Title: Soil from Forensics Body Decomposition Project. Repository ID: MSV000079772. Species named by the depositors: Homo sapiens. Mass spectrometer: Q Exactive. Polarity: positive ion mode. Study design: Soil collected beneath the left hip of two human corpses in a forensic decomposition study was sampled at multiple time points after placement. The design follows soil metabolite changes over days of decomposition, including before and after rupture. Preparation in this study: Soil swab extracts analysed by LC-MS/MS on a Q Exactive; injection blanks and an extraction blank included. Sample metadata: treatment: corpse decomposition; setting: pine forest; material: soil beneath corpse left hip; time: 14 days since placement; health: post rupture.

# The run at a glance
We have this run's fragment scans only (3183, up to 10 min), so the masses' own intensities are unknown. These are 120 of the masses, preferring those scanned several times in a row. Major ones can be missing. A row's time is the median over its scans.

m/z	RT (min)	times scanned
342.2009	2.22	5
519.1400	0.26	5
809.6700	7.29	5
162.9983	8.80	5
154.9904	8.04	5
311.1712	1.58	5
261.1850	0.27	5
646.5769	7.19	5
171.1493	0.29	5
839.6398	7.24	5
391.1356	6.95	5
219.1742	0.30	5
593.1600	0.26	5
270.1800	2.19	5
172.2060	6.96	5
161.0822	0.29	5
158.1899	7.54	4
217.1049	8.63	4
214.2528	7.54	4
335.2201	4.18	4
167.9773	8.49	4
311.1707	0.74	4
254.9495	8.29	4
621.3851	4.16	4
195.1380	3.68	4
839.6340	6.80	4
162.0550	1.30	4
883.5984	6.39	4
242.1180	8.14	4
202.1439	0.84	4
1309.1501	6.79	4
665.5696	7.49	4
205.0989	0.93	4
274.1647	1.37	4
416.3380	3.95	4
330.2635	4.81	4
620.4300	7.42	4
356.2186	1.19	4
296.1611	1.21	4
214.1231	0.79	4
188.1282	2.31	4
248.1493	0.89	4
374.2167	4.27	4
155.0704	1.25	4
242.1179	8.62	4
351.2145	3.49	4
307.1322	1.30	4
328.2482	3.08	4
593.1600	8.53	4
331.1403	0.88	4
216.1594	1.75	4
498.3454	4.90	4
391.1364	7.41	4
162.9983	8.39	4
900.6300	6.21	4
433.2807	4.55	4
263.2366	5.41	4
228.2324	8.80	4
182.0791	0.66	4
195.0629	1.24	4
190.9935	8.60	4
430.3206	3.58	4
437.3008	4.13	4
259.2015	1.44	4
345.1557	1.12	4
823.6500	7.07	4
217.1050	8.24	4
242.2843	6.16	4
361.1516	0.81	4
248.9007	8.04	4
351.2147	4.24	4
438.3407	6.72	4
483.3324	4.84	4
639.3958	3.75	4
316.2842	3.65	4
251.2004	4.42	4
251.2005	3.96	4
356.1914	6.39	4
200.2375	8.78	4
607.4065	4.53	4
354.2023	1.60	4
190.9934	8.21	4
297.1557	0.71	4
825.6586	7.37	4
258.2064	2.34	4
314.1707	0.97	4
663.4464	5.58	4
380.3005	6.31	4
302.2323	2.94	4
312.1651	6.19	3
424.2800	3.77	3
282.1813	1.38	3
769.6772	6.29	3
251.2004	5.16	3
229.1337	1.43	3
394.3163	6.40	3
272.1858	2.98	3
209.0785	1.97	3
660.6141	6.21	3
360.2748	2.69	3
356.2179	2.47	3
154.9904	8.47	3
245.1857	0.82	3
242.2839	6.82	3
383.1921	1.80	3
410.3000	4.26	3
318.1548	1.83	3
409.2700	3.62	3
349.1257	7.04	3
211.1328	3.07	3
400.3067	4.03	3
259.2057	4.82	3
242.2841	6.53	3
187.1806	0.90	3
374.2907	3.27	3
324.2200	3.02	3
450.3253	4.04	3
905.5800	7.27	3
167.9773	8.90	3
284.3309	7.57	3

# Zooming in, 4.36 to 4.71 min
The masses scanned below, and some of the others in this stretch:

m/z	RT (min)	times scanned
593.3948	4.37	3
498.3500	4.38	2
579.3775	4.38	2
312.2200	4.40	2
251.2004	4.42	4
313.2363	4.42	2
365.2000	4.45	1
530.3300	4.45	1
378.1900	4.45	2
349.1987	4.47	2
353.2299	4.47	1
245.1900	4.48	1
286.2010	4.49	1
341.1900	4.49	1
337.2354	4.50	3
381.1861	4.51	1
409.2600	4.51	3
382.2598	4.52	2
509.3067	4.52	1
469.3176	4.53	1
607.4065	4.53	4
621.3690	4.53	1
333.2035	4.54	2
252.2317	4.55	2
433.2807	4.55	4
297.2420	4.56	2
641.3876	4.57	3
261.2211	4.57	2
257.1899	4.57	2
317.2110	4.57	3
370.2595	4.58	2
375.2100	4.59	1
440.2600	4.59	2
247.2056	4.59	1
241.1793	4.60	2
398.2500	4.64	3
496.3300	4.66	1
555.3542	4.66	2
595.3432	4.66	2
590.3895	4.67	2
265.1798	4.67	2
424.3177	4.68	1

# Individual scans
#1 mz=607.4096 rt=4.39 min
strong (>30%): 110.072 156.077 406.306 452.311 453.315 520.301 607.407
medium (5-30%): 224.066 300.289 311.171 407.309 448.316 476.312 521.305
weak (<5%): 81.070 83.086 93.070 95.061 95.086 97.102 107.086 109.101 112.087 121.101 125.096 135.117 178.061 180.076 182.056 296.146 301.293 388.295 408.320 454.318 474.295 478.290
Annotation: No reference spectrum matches. No formula scored well. By mass alone: 156.077 C6H10N3O2+, 110.072 C5H8N3+, 81.070 C6H9+.

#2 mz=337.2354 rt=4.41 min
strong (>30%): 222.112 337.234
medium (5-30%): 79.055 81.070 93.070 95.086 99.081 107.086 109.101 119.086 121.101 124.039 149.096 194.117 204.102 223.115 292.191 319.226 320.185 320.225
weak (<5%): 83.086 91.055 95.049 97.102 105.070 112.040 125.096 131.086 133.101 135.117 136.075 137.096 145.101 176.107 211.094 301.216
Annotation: Ion formula C18H34NaO4+; adduct and structure open. Another ion of the same compound would help confirm this.

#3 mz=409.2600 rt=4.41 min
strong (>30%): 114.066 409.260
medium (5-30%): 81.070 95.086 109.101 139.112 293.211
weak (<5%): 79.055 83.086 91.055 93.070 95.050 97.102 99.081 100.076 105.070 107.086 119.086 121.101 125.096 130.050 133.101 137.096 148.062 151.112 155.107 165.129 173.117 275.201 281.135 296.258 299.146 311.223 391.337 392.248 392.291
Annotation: Ion formula probably C23H37O6+. This scan alone may not settle the call.

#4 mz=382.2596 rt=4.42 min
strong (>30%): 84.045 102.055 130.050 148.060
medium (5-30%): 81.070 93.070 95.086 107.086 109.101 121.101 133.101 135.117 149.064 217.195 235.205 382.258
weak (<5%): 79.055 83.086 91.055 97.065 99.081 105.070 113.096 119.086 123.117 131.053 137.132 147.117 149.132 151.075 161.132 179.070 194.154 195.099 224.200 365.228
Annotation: Ion C21H36NO5+, likely [M+H]+ of C21H35NO5; structure open. Class: Carboxylic acids and derivatives.
Peak formulas, by exact mass:
79.055: C6H7+
81.070: C6H9+
84.045: C4H6NO+
91.055: C7H7+
93.070: C7H9+
95.086: C7H11+
102.055: C4H8NO2+
105.070: C8H9+
107.086: C8H11+
109.101: C8H13+
119.086: C9H11+
123.117: C9H15+
130.050: C5H8NO3+
135.117: C10H15+
147.117: C11H15+
148.060: C5H10NO4+
161.132: C12H17+
217.195: C16H25+
235.205: C16H27O+
382.258: C21H36NO5+ precursor

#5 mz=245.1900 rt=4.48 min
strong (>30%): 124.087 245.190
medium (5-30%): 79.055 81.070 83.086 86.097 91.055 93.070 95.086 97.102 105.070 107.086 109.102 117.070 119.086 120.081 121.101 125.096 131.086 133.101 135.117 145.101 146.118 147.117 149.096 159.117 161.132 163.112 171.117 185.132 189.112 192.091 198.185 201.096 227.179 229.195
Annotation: Ion formula C17H25O+; adduct and structure open.
Peak formulas, by exact mass:
79.055: C6H7+
81.070: C6H9+
83.086: C6H11+
91.055: C7H7+
93.070: C7H9+
95.086: C7H11+
97.102: C7H13+
105.070: C8H9+
107.086: C8H11+
109.102: C8H13+
117.070: C9H9+
119.086: C9H11+
131.086: C10H11+
135.117: C10H15+
145.101: C11H13+
147.117: C11H15+ (C6H10O lost)
149.096: C10H13O+ (C7H12 lost)
159.117: C12H15+ (C5H10O lost)
161.132: C12H17+ (C5H8O lost)
163.112: C11H15O+ (C6H10 lost)
171.117: C13H15+ (C4H10O lost)
185.132: C14H17+ (C3H8O lost)
227.179: C17H23+ (H2O lost)
245.190: C17H25O+ precursor

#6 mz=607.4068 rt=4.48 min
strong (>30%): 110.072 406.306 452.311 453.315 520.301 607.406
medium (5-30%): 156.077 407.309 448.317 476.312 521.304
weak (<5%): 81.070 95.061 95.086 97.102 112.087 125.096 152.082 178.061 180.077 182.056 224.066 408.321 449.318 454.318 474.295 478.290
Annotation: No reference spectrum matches. No formula scored well. By mass alone: 156.077 C6H10N3O2+, 110.072 C5H8N3+.

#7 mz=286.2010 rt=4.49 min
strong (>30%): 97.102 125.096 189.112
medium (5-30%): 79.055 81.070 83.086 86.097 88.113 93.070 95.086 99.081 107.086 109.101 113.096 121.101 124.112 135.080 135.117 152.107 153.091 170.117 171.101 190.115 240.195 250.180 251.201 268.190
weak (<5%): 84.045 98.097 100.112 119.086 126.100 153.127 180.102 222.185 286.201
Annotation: Ion formula C15H28NO4+; adduct and structure open.
Peak formulas, by exact mass:
79.055: C6H7+
81.070: C6H9+
83.086: C6H11+
86.097: C5H12N+
88.113: C5H14N+
93.070: C7H9+
95.086: C7H11+
97.102: C7H13+
98.097: C6H12N+
99.081: C6H11O+
100.112: C6H14N+
107.086: C8H11+
109.101: C8H13+
113.096: C7H13O+
119.086: C9H11+
124.112: C8H14N+
135.080: C9H11O+
135.117: C10H15+
152.107: C9H14NO+
153.091: C9H13O2+
153.127: C10H17O+
170.117: C9H16NO2+
171.101: C9H15O3+
189.112: C9H17O4+ (C6H11N lost)
222.185: C14H24NO+ (CH2O2 + H2O lost)
240.195: C14H26NO2+ (CH2O2 lost)
250.180: C15H24NO2+ (2 H2O lost)
268.190: C15H26NO3+ (H2O lost)
286.201: C15H28NO4+ precursor

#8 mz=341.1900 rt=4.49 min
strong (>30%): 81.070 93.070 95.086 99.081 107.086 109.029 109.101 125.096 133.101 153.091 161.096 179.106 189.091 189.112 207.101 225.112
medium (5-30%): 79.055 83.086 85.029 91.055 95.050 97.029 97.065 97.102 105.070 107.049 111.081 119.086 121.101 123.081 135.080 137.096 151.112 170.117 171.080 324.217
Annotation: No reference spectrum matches. No formula scored well. By mass alone: 137.096 C9H13O+, 135.080 C9H11O+, 123.081 C8H11O+, 119.086 C9H11+, 111.081 C7H11O+, 109.101 C8H13+, 109.029 C6H5O2+, 107.086 C8H11+, 107.049 C7H7O+, 105.070 C8H9+, 99.081 C6H11O+, 97.102 C7H13+, 97.065 C6H9O+, 97.029 C5H5O2+, 95.086 C7H11+, 95.050 C6H7O+, 93.070 C7H9+, 91.055 C7H7+, 85.029 C4H5O2+, 83.086 C6H11+, 81.070 C6H9+, 79.055 C6H7+.

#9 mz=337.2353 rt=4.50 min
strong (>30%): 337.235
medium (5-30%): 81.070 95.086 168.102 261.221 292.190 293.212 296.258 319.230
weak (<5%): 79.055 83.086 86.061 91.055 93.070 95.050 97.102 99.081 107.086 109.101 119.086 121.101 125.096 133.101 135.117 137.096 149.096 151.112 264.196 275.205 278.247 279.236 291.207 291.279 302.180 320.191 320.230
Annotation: Ion formula probably C18H34NaO4+. This spectrum alone may not be enough to confirm it.

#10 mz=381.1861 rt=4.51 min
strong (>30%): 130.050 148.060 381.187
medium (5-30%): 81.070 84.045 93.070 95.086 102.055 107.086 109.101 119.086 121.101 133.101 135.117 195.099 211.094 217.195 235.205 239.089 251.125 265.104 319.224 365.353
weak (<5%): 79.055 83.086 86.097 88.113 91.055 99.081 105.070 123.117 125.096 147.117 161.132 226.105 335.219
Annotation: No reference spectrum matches. No formula scored well. By mass alone: 161.132 C12H17+, 147.117 C11H15+, 135.117 C10H15+, 130.050 C5H8NO3+, 123.117 C9H15+, 119.086 C9H11+, 109.101 C8H13+, 107.086 C8H11+, 105.070 C8H9+, 102.055 C4H8NO2+, 99.081 C6H11O+, 95.086 C7H11+, 93.070 C7H9+, 91.055 C7H7+, 88.113 C5H14N+, 86.097 C5H12N+, 84.045 C4H6NO+, 83.086 C6H11+, 81.070 C6H9+, 79.055 C6H7+.

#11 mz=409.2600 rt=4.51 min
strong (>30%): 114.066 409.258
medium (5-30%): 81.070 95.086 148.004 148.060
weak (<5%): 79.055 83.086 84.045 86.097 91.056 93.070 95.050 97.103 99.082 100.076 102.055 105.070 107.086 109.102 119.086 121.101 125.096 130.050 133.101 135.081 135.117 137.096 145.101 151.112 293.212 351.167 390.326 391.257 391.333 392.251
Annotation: Ion formula probably C23H37O6+. This scan alone may not settle the call.

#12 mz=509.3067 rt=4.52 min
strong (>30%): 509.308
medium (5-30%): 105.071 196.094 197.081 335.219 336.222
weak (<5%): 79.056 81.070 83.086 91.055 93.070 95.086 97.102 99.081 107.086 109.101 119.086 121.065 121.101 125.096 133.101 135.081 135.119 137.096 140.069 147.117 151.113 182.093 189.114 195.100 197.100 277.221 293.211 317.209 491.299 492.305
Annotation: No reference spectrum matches. No formula scored well. Losses from the precursor: H2O to 491.299. By mass alone: 147.117 C11H15+, 137.096 C9H13O+, 135.081 C9H11O+, 121.065 C8H9O+, 119.086 C9H11+, 109.101 C8H13+, 107.086 C8H11+, 99.081 C6H11O+, 97.102 C7H13+, 95.086 C7H11+, 93.070 C7H9+, 91.055 C7H7+, 83.086 C6H11+, 81.070 C6H9+.

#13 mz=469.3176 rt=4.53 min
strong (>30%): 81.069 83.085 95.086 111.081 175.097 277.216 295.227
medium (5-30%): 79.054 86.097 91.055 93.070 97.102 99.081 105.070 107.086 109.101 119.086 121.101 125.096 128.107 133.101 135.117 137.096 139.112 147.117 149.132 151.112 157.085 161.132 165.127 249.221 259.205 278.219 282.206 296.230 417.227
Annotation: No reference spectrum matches. No formula scored well. By mass alone: 161.132 C12H17+, 151.112 C10H15O+, 149.132 C11H17+, 147.117 C11H15+, 139.112 C9H15O+, 137.096 C9H13O+, 135.117 C10H15+, 128.107 C7H14NO+, 119.086 C9H11+, 111.081 C7H11O+, 109.101 C8H13+, 107.086 C8H11+, 105.070 C8H9+, 99.081 C6H11O+, 97.102 C7H13+, 95.086 C7H11+, 93.070 C7H9+, 91.055 C7H7+, 86.097 C5H12N+, 83.085 C6H11+, 81.069 C6H9+, 79.054 C6H7+.

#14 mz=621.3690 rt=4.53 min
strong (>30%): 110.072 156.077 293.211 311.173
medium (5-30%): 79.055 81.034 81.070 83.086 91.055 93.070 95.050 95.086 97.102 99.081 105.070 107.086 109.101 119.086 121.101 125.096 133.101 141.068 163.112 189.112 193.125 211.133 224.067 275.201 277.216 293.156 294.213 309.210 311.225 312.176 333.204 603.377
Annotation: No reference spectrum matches. No formula scored well. By mass alone: 156.077 C6H10N3O2+, 119.086 C9H11+, 110.072 C5H8N3+, 109.101 C8H13+, 107.086 C8H11+, 105.070 C8H9+, 99.081 C6H11O+, 97.102 C7H13+, 95.086 C7H11+, 95.050 C6H7O+, 93.070 C7H9+, 91.055 C7H7+, 83.086 C6H11+, 81.070 C6H9+, 81.034 C5H5O+, 79.055 C6H7+.

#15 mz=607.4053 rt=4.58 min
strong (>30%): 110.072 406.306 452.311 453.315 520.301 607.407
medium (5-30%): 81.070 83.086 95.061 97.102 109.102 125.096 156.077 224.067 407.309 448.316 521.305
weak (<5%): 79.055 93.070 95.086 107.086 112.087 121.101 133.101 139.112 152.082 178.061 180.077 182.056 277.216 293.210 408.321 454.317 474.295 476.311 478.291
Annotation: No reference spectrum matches. No formula scored well. By mass alone: 156.077 C6H10N3O2+, 110.072 C5H8N3+, 109.102 C8H13+, 97.102 C7H13+, 95.061 C5H7N2+, 83.086 C6H11+, 81.070 C6H9+.

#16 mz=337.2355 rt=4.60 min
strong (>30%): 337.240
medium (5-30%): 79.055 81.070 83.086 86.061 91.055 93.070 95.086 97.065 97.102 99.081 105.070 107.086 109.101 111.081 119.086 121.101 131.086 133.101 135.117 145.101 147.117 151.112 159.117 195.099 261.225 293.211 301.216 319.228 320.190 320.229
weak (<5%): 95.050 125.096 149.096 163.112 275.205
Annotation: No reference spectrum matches. No formula scored well. Losses from the precursor: 2 H2O to 301.216. By mass alone: 159.117 C12H15+, 149.096 C10H13O+, 147.117 C11H15+, 145.101 C11H13+, 135.117 C10H15+, 131.086 C10H11+, 119.086 C9H11+, 111.081 C7H11O+, 109.101 C8H13+, 107.086 C8H11+, 105.070 C8H9+, 99.081 C6H11O+, 97.102 C7H13+, 97.065 C6H9O+, 95.086 C7H11+, 95.050 C6H7O+, 93.070 C7H9+, 91.055 C7H7+, 86.061 C4H8NO+, 83.086 C6H11+, 81.070 C6H9+, 79.055 C6H7+.

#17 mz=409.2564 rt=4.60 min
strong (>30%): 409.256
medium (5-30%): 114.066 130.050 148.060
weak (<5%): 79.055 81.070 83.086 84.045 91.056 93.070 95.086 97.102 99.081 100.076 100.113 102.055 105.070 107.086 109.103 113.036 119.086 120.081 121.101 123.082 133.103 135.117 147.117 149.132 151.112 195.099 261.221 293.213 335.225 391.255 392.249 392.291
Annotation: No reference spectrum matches. No formula scored well. By mass alone: 151.112 C10H15O+, 149.132 C11H17+, 147.117 C11H15+, 135.117 C10H15+, 130.050 C5H8NO3+, 120.081 C8H10N+, 119.086 C9H11+, 114.066 C4H8N3O+, 107.086 C8H11+, 105.070 C8H9+, 102.055 C4H8NO2+, 100.076 C5H10NO+, 99.081 C6H11O+, 97.102 C7H13+, 95.086 C7H11+, 93.070 C7H9+, 84.045 C4H6NO+, 83.086 C6H11+, 81.070 C6H9+, 79.055 C6H7+.

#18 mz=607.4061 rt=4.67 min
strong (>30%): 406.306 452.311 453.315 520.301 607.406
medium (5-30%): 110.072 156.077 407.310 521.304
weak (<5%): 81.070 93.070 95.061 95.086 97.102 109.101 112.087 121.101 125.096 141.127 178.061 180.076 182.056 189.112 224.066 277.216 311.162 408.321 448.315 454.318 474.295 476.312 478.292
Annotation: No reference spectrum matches. No formula scored well. By mass alone: 156.077 C6H10N3O2+, 110.072 C5H8N3+.

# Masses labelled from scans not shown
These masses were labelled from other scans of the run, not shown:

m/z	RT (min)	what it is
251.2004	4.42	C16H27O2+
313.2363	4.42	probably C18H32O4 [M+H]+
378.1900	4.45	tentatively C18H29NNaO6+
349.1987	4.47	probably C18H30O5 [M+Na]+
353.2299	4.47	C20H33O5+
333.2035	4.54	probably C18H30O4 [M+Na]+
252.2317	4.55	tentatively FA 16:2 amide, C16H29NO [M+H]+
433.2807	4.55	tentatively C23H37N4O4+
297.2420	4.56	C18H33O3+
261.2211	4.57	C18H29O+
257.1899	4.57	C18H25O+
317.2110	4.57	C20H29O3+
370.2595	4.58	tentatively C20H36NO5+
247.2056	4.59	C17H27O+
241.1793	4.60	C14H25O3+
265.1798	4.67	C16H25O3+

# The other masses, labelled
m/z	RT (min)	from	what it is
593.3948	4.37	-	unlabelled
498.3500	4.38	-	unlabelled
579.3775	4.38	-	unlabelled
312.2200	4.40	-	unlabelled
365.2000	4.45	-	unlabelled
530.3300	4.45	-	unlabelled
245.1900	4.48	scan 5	C17H25O+
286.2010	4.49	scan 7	C15H28NO4+
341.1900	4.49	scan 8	unlabelled
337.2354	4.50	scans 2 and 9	probably C18H34NaO4+
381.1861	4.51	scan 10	unlabelled
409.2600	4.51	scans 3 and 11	tentatively C23H37O6+
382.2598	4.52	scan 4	probably C21H35NO5 [M+H]+
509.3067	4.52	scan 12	unlabelled
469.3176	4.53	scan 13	unlabelled
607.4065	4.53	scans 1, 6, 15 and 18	unlabelled
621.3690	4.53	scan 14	unlabelled
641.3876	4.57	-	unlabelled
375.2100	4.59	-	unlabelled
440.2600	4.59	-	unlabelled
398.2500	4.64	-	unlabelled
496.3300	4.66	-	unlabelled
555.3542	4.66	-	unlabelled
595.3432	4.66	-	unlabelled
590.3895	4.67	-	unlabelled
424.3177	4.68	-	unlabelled